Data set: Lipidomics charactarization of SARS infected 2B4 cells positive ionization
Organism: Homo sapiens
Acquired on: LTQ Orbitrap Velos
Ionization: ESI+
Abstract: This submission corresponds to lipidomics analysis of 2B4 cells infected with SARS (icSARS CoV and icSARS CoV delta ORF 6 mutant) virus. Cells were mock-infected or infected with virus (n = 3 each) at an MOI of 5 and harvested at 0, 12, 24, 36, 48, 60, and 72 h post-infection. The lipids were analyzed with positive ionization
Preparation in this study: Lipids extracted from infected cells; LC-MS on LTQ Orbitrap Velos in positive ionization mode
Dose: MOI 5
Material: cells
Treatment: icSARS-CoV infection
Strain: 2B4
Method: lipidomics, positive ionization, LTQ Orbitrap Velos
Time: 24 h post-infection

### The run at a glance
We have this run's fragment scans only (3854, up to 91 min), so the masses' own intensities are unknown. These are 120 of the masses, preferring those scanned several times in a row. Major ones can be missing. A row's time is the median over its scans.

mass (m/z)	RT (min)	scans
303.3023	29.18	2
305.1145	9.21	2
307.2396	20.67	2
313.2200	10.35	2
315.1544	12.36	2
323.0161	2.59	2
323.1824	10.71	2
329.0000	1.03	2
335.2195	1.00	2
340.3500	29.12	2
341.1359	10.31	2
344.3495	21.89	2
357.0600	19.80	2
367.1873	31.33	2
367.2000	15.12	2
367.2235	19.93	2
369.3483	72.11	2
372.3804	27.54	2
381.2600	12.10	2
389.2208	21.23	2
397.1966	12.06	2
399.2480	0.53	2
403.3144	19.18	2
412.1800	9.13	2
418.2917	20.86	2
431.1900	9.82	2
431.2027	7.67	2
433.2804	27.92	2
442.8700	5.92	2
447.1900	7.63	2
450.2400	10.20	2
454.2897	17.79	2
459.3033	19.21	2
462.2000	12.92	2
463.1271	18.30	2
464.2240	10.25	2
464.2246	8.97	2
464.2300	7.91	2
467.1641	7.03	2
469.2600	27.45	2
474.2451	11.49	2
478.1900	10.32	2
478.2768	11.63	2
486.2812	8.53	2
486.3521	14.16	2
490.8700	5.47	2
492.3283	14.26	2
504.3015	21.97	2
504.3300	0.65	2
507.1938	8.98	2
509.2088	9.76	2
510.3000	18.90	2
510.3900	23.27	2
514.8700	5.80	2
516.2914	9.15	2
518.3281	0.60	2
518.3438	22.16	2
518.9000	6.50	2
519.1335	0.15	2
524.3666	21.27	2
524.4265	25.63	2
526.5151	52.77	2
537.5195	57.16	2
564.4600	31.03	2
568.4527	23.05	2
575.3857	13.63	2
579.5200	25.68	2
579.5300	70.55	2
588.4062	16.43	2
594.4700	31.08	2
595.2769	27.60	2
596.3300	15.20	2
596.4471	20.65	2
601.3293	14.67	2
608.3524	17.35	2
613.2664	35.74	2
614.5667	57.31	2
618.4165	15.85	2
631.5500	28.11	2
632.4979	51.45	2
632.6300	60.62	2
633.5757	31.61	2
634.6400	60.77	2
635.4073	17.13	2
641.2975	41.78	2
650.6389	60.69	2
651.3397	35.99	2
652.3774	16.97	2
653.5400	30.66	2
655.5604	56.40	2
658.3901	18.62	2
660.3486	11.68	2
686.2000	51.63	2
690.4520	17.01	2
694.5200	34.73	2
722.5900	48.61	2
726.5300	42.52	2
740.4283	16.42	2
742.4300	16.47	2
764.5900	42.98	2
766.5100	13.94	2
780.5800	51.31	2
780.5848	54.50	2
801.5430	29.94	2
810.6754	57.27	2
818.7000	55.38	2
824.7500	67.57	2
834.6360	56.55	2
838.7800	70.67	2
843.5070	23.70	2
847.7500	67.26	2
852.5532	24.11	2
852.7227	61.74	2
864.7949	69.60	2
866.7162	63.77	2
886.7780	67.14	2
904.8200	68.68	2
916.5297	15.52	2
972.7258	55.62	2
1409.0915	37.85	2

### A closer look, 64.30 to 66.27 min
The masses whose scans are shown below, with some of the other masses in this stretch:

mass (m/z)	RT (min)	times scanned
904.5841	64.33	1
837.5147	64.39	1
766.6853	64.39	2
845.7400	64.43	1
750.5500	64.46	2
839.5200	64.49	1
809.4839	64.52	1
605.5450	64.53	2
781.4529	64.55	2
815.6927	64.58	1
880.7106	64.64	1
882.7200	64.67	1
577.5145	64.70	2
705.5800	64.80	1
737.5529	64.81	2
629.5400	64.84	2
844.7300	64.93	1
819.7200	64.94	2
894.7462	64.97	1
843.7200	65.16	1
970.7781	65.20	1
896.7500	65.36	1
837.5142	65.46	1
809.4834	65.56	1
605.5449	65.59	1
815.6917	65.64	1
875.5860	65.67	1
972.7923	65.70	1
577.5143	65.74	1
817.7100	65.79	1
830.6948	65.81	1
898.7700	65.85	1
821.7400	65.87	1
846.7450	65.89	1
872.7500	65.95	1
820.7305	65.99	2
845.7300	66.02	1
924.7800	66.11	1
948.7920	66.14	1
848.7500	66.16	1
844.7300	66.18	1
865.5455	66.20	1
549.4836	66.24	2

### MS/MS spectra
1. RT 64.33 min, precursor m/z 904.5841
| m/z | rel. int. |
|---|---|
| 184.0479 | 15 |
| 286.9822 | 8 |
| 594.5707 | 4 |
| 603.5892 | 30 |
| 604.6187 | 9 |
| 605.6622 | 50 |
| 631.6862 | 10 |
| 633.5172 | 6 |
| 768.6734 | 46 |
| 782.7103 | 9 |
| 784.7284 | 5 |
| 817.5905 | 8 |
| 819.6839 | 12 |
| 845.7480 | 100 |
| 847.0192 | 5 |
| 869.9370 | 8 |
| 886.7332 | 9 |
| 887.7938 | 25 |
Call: Best ion formula, uncertain: C47H87NO13P+. Some main peaks are unassigned, so the spectrum may be mixed.

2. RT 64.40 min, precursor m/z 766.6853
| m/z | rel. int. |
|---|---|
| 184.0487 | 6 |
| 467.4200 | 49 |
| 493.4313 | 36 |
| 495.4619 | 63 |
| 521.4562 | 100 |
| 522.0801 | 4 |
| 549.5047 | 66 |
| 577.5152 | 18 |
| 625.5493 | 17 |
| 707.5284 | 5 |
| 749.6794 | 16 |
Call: Ion formula C47H92NO6+; adduct and structure open.

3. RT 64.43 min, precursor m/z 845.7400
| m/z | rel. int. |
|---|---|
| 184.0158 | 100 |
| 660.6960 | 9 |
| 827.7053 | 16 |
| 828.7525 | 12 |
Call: Best ion formula, uncertain: C49H102N2O6P+.

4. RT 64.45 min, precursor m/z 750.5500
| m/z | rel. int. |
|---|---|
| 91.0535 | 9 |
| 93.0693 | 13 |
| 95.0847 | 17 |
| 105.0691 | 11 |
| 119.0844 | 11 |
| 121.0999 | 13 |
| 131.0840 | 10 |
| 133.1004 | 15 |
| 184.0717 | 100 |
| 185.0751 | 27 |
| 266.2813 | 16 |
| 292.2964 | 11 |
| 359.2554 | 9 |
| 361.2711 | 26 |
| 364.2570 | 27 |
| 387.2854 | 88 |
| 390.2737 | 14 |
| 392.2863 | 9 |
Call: Small ions: 133.1004 C10H13+, 131.0840 C10H11+, 121.0999 C9H13+, 119.0844 C9H11+, 105.0691 C8H9+, 95.0847 C7H11+, 93.0693 C7H9+, 91.0535 C7H7+.

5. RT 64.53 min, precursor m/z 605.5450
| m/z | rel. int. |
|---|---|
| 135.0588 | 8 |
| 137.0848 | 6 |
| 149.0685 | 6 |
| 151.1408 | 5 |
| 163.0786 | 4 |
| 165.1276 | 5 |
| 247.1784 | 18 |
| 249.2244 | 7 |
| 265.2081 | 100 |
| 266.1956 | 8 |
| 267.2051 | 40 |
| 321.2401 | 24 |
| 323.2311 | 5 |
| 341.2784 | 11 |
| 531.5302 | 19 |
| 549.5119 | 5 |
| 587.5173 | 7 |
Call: Best ion formula, uncertain: C39H73O4+. This scan alone may not settle the call.

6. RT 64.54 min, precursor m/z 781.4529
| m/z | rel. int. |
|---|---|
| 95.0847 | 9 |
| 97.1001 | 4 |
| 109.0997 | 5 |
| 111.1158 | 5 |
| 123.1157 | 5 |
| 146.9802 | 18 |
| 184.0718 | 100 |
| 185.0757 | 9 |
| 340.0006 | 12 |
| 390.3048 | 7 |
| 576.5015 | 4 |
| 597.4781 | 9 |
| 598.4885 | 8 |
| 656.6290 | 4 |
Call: Small ions: 123.1157 C9H15+, 109.0997 C8H13+, 95.0847 C7H11+.

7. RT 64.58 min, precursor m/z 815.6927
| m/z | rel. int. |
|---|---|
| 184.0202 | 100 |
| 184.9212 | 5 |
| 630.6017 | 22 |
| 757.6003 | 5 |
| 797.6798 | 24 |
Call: Best ion formula, uncertain: C47H96N2O6P+.

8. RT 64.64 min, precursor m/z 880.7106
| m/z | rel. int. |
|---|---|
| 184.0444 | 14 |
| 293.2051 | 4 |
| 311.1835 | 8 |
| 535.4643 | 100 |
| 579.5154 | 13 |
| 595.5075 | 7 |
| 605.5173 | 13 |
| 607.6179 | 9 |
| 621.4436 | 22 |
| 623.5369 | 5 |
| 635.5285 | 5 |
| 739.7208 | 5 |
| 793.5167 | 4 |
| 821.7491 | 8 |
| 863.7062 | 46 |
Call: Best ion formula, uncertain: C52H99NO7P+. This scan alone may not settle the call.

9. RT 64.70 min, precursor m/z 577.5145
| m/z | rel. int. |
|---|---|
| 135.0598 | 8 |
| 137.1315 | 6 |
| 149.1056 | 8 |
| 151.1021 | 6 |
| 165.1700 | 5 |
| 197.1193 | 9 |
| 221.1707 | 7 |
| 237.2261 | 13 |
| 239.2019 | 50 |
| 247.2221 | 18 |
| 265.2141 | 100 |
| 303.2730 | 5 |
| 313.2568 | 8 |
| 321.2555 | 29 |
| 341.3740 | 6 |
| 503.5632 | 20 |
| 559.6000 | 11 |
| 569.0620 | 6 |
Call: Best ion formula, uncertain: C37H69O4+.

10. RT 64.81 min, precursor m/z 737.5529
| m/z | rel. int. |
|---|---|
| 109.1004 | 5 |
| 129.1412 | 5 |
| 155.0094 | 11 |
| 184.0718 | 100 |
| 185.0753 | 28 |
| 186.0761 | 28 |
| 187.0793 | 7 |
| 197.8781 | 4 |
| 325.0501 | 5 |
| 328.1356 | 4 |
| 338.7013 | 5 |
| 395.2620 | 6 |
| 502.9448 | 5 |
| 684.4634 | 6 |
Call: Probably SM 37:5;O2, C42H77N2O6P, as [M+H]+. Confidence 0.75.
Assigned peaks:
  184.0718 C5H15NO4P+
  155.0094 C3H8O5P+
  109.1004 C8H13+

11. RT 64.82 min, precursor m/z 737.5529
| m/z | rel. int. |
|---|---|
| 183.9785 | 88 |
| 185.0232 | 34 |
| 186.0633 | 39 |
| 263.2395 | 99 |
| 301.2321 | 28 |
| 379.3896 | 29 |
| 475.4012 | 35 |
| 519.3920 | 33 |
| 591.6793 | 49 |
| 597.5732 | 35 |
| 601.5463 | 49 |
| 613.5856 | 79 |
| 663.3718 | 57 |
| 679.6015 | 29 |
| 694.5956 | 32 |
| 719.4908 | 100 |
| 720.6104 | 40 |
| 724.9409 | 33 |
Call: Best ion formula, uncertain: C42H78N2O6P+. This scan alone may not settle the call.

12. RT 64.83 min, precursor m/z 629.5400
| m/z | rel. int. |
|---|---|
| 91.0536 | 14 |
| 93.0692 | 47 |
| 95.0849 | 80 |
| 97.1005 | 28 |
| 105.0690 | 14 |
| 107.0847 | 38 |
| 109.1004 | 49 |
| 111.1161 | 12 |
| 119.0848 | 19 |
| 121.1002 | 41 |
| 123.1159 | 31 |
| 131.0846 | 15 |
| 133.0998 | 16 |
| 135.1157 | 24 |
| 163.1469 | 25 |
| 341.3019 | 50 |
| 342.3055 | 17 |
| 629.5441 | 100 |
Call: Ranked ion formulas (unconfirmed): C36H73N2O6+, score 0.58. Assuming C36H73N2O6+: peaks explained: 341.3019 C21H41O3+, 163.1469 C12H19+, 135.1157 C10H15+, 133.0998 C10H13+, 131.0846 C10H11+, 123.1159 C9H15+, 121.1002 C9H13+, 119.0848 C9H11+, 111.1161 C8H15+, 109.1004 C8H13+, 107.0847 C8H11+, 105.0690 C8H9+, 97.1005 C7H13+, 95.0849 C7H11+, 93.0692 C7H9+, 91.0536 C7H7+.

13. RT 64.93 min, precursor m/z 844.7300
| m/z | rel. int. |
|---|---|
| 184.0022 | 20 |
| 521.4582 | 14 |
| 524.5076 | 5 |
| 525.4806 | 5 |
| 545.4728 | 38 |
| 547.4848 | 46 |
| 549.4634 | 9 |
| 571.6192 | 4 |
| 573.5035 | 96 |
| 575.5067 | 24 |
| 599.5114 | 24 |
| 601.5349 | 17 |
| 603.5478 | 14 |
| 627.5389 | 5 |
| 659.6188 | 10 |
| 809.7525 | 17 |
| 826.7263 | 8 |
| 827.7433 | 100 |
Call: Best ion formula, uncertain: C53H98NO6+.

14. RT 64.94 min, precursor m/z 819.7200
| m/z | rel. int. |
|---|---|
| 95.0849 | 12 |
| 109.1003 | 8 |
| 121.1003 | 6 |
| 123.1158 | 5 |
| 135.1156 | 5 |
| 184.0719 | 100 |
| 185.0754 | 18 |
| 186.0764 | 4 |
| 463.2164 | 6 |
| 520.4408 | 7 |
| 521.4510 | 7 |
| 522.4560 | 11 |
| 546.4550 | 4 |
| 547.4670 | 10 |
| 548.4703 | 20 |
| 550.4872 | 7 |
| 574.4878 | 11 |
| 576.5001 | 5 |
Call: Small ions: 121.1003 C9H13+, 109.1003 C8H13+, 95.0849 C7H11+.

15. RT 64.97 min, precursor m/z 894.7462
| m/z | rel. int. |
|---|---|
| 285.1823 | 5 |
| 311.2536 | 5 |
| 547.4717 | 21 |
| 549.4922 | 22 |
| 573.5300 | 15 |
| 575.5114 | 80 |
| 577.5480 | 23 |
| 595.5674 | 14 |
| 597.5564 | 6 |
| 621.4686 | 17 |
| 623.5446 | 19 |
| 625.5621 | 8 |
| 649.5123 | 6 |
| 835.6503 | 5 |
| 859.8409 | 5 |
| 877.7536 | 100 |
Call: Best ion formula, uncertain: C57H100NO6+.

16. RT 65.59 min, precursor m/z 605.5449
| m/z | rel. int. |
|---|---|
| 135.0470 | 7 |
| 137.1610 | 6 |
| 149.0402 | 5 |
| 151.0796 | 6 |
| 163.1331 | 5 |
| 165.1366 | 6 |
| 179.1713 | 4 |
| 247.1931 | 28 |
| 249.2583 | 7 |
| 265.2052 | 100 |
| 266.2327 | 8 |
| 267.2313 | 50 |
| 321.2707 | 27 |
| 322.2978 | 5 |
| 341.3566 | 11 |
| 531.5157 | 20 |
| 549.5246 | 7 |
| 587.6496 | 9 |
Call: Best ion formula, uncertain: C39H73O4+. This scan alone may not settle the call.

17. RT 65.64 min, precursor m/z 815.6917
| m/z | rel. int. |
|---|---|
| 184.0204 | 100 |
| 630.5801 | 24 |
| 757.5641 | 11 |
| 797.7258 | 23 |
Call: Best ion formula, uncertain: C47H96N2O6P+. Some main peaks are unassigned, so the spectrum may be mixed.

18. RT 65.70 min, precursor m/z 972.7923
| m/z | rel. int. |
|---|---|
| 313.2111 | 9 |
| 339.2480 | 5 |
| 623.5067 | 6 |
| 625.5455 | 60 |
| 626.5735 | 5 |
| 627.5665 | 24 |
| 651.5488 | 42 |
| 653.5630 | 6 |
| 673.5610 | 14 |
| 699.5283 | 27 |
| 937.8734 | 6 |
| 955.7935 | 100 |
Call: Best ion formula, uncertain: C63H106NO6+. This scan alone may not settle the call. Confidence 0.81.
Assigned peaks:
  955.7935 C63H105NO5+•
  699.5283 C47H71O4+
  673.5610 C42H75NO5+•
  653.5630 C47H73O+
  651.5488 C40H75O6+
  627.5665 C42H75O3+

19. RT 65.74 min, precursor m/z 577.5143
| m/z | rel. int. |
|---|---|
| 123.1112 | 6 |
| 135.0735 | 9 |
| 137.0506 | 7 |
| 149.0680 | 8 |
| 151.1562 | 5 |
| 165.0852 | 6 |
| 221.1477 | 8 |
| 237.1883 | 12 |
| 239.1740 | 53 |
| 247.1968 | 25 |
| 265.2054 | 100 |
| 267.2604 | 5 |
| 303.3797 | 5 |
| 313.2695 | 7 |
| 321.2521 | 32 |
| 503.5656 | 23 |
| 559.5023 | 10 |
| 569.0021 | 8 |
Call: Ion formula C37H69O4+; adduct and structure open. This scan alone may not settle the call.

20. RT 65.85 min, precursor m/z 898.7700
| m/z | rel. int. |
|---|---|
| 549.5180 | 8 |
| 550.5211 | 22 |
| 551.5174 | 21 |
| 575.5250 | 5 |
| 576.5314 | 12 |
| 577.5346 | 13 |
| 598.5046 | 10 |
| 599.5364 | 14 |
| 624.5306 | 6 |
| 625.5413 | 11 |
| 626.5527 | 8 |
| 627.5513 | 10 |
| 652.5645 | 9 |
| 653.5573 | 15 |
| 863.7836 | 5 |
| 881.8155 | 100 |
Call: Best ion formula, uncertain: C57H102NO6+. What was isolated is the M+2 isotope of that ion.

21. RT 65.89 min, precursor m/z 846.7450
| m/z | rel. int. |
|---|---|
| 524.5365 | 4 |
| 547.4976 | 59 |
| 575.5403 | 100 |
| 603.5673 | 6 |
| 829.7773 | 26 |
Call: Best ion formula, uncertain: C53H100NO6+. This scan alone may not settle the call.

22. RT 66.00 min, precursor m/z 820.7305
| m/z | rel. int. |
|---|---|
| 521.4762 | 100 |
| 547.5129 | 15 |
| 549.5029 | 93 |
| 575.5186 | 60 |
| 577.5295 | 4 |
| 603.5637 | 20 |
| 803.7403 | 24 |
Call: Ion formula C51H98NO6+; adduct and structure open. Confidence 0.93. Class: Glycerolipids. This scan alone may not settle the call.
Assigned peaks:
  575.5186 C34H71O6+

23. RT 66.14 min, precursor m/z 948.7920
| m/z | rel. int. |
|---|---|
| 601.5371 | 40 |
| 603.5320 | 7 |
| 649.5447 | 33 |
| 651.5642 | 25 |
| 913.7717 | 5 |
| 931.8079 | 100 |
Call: Best ion formula, uncertain: C61H106NO6+. This scan alone may not settle the call.

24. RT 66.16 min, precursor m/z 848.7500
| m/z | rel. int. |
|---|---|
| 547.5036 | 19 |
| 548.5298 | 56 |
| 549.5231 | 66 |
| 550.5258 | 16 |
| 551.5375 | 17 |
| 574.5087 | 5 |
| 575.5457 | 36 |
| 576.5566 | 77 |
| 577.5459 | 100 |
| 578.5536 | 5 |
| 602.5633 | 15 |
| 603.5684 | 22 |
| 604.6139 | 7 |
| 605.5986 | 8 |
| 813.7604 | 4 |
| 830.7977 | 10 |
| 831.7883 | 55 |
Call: Best ion formula, uncertain: C53H100NO6+. What was isolated is the M+2 isotope of that ion.

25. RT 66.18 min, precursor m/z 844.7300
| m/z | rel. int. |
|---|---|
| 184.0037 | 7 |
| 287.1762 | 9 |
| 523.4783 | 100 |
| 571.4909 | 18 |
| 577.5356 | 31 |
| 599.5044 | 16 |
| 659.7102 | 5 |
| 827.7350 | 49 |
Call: Best ion formula, uncertain: C53H98NO6+. This scan alone may not settle the call.

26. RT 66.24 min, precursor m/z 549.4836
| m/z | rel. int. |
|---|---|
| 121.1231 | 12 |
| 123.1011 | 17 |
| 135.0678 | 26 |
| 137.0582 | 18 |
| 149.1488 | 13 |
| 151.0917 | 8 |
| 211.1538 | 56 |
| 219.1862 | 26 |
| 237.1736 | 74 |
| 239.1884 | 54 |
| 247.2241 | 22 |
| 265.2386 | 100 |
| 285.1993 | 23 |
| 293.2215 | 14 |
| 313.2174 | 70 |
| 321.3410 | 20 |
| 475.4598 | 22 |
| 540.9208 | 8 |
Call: Ion formula C35H65O4+; adduct and structure open. This scan alone may not settle the call.

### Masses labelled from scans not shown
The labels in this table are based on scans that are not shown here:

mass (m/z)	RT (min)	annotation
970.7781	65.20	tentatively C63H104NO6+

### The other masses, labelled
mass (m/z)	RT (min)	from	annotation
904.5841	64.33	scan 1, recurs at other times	tentatively C47H87NO13P+ (the spectrum may be mixed) (perhaps background, or a peak's tail)
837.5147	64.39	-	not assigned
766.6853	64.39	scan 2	probably C47H92NO6+
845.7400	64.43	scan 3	tentatively C49H102N2O6P+
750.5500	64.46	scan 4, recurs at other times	not assigned (perhaps background, or a peak's tail)
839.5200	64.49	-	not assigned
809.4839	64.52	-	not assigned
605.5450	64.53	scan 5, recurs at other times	tentatively C39H73O4+ (perhaps background, or a peak's tail)
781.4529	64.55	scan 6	not assigned
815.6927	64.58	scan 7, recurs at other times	tentatively C47H96N2O6P+ (perhaps background, or a peak's tail)
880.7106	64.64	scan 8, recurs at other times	tentatively C52H99NO7P+ (perhaps background, or a peak's tail)
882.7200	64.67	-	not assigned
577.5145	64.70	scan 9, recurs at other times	tentatively C37H69O4+ (perhaps background, or a peak's tail)
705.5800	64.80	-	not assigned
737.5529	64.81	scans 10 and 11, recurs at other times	likely SM 37:5;O2, C42H77N2O6P [M+H]+ (perhaps background, or a peak's tail)
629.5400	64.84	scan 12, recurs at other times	not assigned (perhaps background, or a peak's tail)
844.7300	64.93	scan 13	tentatively C53H98NO6+
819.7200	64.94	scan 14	not assigned
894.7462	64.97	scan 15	tentatively C57H100NO6+
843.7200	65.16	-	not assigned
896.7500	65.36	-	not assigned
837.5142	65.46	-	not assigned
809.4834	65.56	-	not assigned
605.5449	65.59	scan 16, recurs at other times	tentatively C39H73O4+ (perhaps background, or a peak's tail)
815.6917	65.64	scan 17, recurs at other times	tentatively C47H96N2O6P+ (the spectrum may be mixed) (perhaps background, or a peak's tail)
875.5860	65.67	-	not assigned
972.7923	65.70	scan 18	tentatively C63H106NO6+
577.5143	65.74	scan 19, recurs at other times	probably C37H69O4+ (perhaps background, or a peak's tail)
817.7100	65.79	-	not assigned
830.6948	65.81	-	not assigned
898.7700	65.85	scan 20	perhaps an isotope peak of C57H102NO6+
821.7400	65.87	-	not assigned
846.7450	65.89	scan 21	tentatively C53H100NO6+
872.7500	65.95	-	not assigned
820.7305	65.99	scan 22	probably C51H98NO6+
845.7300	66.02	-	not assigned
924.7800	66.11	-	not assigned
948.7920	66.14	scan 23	tentatively C61H106NO6+
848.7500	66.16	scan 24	perhaps an isotope peak of C53H100NO6+
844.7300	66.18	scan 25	tentatively C53H98NO6+
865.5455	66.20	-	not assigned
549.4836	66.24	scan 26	probably C35H65O4+